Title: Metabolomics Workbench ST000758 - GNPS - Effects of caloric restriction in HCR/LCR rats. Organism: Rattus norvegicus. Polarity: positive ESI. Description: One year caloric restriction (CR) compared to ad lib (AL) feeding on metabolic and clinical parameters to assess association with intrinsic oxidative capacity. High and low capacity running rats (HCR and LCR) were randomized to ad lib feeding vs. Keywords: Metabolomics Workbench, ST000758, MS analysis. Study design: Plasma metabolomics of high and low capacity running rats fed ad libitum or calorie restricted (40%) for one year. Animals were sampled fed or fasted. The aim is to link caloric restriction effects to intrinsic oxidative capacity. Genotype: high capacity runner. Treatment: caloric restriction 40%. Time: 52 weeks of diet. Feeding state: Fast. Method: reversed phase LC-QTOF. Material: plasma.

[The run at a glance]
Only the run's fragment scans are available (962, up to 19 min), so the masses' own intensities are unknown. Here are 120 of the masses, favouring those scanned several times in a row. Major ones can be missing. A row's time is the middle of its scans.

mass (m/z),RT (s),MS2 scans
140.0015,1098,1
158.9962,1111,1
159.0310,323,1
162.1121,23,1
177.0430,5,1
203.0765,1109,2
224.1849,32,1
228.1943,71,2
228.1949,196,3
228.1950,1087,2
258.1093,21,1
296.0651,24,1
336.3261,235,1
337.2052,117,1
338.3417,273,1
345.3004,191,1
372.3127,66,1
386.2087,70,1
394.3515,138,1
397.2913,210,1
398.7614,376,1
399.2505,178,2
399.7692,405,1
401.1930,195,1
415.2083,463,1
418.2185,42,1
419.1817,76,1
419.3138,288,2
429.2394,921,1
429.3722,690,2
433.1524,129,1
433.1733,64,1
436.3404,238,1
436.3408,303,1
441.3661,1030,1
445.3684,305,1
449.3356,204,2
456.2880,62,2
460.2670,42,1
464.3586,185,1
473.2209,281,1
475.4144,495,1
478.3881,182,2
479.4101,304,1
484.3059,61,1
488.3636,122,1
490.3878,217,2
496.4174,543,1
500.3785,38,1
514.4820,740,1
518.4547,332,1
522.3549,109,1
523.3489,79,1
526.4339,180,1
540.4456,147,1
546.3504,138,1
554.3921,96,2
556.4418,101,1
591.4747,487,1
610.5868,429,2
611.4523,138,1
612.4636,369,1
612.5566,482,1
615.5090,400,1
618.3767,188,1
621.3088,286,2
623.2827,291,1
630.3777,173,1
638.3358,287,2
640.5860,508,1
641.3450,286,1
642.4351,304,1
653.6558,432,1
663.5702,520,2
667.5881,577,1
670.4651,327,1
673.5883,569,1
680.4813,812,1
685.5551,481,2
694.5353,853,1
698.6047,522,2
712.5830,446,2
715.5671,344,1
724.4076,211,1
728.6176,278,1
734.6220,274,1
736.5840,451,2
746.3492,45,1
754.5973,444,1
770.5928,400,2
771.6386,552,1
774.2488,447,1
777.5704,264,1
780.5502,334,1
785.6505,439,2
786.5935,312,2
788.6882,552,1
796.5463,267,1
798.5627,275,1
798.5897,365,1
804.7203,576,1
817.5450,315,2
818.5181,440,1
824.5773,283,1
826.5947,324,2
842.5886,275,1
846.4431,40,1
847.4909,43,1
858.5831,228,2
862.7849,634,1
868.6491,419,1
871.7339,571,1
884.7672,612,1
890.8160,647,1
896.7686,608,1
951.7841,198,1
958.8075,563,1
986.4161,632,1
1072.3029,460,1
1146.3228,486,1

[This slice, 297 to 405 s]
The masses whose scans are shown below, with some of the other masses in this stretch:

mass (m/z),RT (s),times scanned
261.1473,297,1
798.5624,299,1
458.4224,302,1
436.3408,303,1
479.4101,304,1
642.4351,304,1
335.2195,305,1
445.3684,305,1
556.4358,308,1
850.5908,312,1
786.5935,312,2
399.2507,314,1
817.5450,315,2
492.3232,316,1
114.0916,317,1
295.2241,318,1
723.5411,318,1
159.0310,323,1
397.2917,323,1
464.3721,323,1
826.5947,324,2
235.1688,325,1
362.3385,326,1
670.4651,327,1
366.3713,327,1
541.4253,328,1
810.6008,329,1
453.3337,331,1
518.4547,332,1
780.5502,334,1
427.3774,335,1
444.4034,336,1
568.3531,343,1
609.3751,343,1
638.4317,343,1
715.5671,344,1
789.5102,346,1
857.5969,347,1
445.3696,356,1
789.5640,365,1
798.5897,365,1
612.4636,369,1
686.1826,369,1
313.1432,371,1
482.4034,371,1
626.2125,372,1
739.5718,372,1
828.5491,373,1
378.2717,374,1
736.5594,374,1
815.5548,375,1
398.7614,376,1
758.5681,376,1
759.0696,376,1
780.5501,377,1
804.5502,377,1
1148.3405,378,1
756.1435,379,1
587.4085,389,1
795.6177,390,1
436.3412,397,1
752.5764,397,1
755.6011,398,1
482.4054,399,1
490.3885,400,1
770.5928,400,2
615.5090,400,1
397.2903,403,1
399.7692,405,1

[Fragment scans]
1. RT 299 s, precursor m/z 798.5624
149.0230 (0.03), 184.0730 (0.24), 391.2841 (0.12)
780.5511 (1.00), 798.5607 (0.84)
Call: Likely formula C44H80NO9P ([M+H]+, ion C44H81NO9P+). (p = 0.91).
Peaks:
- 184.0730: C5H15NO4P+
- 391.2841: C24H39O4+
- 780.5511: C44H79NO8P+
- 798.5607: C44H81NO9P+ (precursor)

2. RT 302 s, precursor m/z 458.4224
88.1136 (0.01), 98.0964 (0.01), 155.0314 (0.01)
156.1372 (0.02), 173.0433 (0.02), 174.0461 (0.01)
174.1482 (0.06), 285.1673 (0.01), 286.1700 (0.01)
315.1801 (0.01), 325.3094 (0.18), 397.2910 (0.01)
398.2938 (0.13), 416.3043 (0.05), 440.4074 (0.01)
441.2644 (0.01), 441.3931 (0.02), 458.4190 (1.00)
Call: Tentative composition C27H56NO4+. This scan alone may not settle the call. (p = 0.66).
Peaks:
- 174.1482: C9H20NO2+
- 325.3094: C21H41O2+
- 441.3931: C27H53O4+
- 458.4190: C27H56NO4+ (precursor)

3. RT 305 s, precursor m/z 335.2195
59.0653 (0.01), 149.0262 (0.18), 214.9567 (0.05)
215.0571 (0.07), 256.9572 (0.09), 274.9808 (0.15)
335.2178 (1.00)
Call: Tentative composition C18H32NaO4+. This ion alone may not settle the call.

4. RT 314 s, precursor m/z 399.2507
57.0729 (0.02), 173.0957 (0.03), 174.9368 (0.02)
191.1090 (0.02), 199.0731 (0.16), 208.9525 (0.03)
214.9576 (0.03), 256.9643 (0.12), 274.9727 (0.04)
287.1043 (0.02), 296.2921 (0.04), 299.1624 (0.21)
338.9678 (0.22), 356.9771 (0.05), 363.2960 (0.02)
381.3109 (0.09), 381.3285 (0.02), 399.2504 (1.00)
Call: Ion formula C18H40O7P+; adduct and structure open.

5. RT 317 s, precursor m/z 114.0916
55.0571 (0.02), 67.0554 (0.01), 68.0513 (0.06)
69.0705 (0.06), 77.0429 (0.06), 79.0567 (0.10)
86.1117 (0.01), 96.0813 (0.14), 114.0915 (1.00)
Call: Neutral losses: H2O to 96.0813, CH3NO to 69.0705. Low-mass fragments fit 96.0813 C6H10N+, 69.0705 C5H9+.

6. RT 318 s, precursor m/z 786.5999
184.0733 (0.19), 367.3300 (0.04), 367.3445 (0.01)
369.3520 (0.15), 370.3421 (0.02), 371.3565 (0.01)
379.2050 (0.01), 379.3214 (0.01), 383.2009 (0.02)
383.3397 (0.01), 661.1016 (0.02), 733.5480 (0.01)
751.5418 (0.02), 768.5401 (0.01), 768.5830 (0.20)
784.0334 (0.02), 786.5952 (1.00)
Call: Fragments are those of a phosphatidylcholine. Mass fits PC 36:2, C44H84NO8P, as [M+H]+.
Peaks:
- 184.0733: C5H15NO4P+
- 369.3520: C27H45+
- 379.3214: C24H43O3+
- 786.5952: C44H85NO8P+ (precursor)

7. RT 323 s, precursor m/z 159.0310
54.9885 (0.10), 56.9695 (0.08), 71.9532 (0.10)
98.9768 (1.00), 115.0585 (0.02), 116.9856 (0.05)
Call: Reads as inorganic or metal-containing ion. (p = 0.80)

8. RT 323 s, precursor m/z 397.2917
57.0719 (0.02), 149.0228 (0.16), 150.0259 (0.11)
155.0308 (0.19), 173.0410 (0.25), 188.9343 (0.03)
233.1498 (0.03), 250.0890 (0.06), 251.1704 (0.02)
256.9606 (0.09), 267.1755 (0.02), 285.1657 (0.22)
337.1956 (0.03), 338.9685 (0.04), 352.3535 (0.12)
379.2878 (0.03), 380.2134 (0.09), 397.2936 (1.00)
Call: Tentative composition C21H42NaO5+.

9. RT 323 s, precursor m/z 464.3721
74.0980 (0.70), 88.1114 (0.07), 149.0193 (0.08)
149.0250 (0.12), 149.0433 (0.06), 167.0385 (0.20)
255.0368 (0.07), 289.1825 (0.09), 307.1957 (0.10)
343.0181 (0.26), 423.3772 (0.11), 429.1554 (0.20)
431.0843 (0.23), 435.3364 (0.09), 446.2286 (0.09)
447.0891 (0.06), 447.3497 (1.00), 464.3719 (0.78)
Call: Tentative composition C28H50NO4+. The call may need more than this one scan.

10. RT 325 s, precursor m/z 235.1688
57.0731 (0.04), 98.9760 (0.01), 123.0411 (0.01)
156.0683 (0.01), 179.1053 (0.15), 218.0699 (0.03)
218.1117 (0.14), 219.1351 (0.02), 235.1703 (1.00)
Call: Tentative composition C15H23O2+. The call may need more than this one scan.

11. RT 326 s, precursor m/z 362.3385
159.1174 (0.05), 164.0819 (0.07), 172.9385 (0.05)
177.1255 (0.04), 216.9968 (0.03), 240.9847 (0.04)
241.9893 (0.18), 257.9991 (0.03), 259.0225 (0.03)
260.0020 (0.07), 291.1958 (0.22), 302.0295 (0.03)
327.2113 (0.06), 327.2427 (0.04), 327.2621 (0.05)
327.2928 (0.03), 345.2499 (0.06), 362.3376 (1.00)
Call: Low-mass fragments fit 159.1174 C12H15+.

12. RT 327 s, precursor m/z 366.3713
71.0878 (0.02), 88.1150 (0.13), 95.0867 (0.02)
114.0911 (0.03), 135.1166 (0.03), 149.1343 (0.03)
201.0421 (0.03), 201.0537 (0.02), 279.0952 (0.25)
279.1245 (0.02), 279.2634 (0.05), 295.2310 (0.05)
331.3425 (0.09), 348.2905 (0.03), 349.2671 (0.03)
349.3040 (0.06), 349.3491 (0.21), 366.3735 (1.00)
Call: Tentative composition C24H48NO+. This scan alone may not settle the call.

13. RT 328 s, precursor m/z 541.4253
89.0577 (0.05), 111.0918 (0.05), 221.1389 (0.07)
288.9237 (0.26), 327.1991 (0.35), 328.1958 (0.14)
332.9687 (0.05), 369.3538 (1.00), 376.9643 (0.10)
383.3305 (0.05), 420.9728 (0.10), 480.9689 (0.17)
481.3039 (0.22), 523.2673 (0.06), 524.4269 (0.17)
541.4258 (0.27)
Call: Tentative composition C35H57O4+.

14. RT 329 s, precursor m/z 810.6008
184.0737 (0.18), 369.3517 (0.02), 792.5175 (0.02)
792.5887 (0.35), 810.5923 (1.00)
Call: Lipid: PC 38:4 (C46H84NO8P, [M+H]+).
Peaks:
- 184.0737: C5H15NO4P+
- 369.3517: C27H45+
- 792.5887: C46H83NO7P+
- 810.5923: C46H85NO8P+ (precursor)

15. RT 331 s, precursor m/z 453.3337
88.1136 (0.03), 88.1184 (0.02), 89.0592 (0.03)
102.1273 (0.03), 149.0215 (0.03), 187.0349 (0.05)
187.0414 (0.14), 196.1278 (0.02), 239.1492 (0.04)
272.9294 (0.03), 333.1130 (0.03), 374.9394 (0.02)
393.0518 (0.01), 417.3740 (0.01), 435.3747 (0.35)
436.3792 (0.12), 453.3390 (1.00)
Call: Low-mass fragments fit 102.1273 C6H16N+, 89.0592 C4H9O2+.

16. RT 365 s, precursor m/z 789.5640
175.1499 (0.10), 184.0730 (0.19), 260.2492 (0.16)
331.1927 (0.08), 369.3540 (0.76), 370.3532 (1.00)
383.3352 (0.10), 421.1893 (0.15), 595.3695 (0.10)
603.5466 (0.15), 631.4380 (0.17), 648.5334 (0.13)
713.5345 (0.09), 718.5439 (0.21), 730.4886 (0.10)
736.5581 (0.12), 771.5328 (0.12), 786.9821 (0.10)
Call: Neutral losses: C3H9N to 730.4886.

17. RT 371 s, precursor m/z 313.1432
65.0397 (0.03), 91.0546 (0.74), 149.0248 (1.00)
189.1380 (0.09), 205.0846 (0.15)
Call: Ion formula C19H21O4+; adduct and structure open. This scan alone may not settle the call.

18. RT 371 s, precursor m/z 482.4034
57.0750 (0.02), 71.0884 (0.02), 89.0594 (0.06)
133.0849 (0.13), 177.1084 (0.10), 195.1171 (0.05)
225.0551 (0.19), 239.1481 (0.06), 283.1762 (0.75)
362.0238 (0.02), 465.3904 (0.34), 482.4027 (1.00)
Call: Likely formula C25H52O7 ([M+NH4]+, ion C25H56NO7+).

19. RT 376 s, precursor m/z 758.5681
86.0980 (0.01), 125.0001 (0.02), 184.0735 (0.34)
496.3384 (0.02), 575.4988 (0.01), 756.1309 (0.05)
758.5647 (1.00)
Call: Level 3: PC 34:2 | C42H80NO8P | [M+H]+.
Peaks:
- 125.0001: C2H6O4P+
- 184.0735: C5H15NO4P+
- 496.3384: C24H51NO7P+
- 758.5647: C42H81NO8P+ (precursor)

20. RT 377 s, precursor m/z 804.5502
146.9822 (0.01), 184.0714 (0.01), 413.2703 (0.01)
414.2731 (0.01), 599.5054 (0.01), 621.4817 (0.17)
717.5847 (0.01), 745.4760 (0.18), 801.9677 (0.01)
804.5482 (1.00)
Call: Likely formula C44H80NO8P ([M+Na]+, ion C44H80NNaO8P+). (p = 0.74).
Peaks:
- 146.9822: C2H5NaO4P+
- 413.2703: C26H37O4+
- 599.5054: C39H67O4+
- 745.4760: C41H71NaO8P+
- 804.5482: C44H80NNaO8P+ (precursor)

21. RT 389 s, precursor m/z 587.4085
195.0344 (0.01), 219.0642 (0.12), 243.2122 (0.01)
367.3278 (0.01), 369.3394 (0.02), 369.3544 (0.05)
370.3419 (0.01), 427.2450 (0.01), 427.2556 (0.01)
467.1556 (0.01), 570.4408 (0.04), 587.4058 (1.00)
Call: Tentative composition C37H56NaO4+. This ion alone may not settle the call.

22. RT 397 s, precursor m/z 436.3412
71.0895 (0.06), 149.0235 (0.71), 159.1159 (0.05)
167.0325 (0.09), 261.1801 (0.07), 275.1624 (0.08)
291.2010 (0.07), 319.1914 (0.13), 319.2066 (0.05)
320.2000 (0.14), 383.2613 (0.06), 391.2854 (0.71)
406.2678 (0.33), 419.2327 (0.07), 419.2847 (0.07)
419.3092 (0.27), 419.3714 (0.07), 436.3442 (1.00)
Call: Tentative composition C26H46NO4+. (p = 0.90). Class: Benzene and substituted derivatives.
Possible structures for C26H42O4 [M+NH4]+ (probability):
- Diisononyl phthalate, CC(C)CCCCCCOC(=O)c1ccccc1C(=O)OCCCCCCC(C)C, p=0.28
- Dinonyl phthalate, CCCCCCCCCOC(=O)c1ccccc1C(=O)OCCCCCCCCC, p=0.08
- 2-(15-methylheptadecoxycarbonyl)benzoic acid, CCC(C)CCCCCCCCCCCCCCOC(=O)c1ccccc1C(=O)O, p=0.05
- Octyl decyl phthalate, CCCCCCCCCCOC(=O)c1ccccc1C(=O)OCCCCCCCC, p=0.05
- 2-(2-methylheptadecan-4-yloxycarbonyl)benzoic acid, CCCCCCCCCCCCCC(CC(C)C)OC(=O)c1ccccc1C(=O)O, p=0.04
- other, p=0.50
Peaks:
- 149.0235: C8H5O3+
- 320.2000: C19H28O4+•
- 391.2854: C24H39O4+
- 436.3442: C26H46NO4+ (precursor)

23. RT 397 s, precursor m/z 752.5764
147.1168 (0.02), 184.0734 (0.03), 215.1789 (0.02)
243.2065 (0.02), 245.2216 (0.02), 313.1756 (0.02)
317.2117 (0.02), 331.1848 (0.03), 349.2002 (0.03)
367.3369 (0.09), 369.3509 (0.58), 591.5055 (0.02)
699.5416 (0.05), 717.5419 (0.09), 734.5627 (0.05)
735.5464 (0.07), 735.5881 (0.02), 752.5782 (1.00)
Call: Likely formula C47H74O6 ([M+NH4]+, ion C47H78NO6+). (p = 0.94). Class: Steroids and steroid derivatives.
Peaks:
- 317.2117: C20H29O3+
- 349.2002: C20H29O5+
- 367.3369: C27H43+
- 369.3509: C27H45+
- 717.5419: C47H73O5+
- 752.5782: C47H78NO6+ (precursor)

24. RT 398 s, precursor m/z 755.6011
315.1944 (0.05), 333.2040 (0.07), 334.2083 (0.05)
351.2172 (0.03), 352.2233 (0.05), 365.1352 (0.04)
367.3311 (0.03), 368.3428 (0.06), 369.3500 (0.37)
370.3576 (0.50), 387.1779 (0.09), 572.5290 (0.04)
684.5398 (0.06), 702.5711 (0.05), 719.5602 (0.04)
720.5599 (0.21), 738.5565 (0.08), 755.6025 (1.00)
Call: Ion formula C47H80NO6+; adduct and structure open. What was isolated is the M+1 isotope of that ion. (p = 0.92)

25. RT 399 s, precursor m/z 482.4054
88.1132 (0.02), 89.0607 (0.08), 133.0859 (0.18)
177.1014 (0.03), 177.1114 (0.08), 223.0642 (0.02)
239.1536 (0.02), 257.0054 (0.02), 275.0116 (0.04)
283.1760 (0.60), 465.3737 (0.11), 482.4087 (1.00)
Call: Likely formula C25H52O7 ([M+NH4]+, ion C25H56NO7+). (p = 0.93). Class: Organooxygen compounds.
Possible structures for C25H52O7 [M+NH4]+ (probability):
- CCCCCCCCCCCCCOCCOCCOCCOCCOCCOCCO, p=0.22
- CCCCCCCCCCCC(C)OCCOCCOCCOCCOCCOCCO (in silico), p=0.10
- other, p=0.68
Peaks:
- 283.1760: C12H27O7+
- 482.4087: C25H56NO7+ (precursor)

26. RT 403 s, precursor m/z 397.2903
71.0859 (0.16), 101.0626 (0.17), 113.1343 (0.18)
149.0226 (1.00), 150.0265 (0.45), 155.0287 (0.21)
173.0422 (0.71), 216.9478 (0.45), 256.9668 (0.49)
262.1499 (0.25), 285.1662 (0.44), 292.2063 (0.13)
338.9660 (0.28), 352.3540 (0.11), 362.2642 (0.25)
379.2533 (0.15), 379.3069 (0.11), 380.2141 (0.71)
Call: Low-mass fragments fit 71.0859 C5H11+.

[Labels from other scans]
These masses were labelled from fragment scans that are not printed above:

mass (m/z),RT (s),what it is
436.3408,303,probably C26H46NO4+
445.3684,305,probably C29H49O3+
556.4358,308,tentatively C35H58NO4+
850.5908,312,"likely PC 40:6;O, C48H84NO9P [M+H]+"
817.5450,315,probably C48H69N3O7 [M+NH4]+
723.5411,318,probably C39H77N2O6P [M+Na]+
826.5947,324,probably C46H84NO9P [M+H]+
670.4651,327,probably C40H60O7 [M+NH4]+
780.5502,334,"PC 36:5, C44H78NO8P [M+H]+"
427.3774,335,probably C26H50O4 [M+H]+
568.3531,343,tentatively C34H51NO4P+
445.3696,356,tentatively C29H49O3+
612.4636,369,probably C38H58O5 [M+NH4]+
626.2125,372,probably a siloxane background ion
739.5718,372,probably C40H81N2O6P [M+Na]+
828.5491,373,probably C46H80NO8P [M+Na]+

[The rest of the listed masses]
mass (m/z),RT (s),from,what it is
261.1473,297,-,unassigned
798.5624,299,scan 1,probably C44H80NO9P [M+H]+
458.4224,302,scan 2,tentatively C27H56NO4+
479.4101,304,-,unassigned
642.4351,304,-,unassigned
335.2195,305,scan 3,tentatively C18H32NaO4+
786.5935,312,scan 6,"PC 36:2, C44H84NO8P [M+H]+"
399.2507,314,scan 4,probably C18H40O7P+
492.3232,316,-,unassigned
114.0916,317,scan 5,unassigned
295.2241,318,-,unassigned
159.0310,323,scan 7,probably an inorganic or metal-containing ion
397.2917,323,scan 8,tentatively C21H42NaO5+
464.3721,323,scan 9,tentatively C28H50NO4+
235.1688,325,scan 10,tentatively C15H23O2+
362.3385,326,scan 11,unassigned
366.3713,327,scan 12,tentatively C24H48NO+
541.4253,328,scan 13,tentatively C35H57O4+
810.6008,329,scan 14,"PC 38:4, C46H84NO8P [M+H]+"
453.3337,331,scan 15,unassigned
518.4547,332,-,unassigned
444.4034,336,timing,probably [M+NH4]+ of the molecule that gives 427.3774 (C26H50O4)
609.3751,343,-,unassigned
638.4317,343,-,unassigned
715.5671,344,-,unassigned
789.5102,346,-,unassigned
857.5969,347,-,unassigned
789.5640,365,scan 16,unassigned
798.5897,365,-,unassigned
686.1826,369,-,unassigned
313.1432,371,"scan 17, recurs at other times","probably C19H21O4+ (perhaps background, or a peak's tail)"
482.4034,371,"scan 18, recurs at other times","probably C25H52O7 [M+NH4]+ (perhaps background, or a peak's tail)"
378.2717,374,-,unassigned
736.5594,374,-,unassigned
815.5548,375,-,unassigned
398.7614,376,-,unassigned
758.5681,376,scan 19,"PC 34:2, C42H80NO8P [M+H]+"
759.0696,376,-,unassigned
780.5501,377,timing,probably [M+Na]+ of the molecule that gives 758.5681 (PC 34:2)
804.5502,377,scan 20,probably C44H80NO8P [M+Na]+
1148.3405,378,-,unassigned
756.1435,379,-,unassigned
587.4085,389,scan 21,tentatively C37H56NaO4+
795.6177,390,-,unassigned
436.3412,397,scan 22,tentatively C26H46NO4+
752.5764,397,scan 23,probably C47H74O6 [M+NH4]+
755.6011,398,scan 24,perhaps an isotope peak of C47H80NO6+
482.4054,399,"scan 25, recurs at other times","probably C25H52O7 [M+NH4]+ (perhaps background, or a peak's tail)"
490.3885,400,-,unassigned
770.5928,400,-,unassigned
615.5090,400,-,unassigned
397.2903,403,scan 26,unassigned
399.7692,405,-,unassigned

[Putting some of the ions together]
- At 335 s, 2 masses probably come from one molecule, C26H50O4: 427.3774 [M+H]+ and 444.4034 [M+NH4]+.
- At 376 s, 2 masses probably come from one molecule, PC 34:2 (C42H80NO8P): 758.5681 [M+H]+ and 780.5501 [M+Na]+.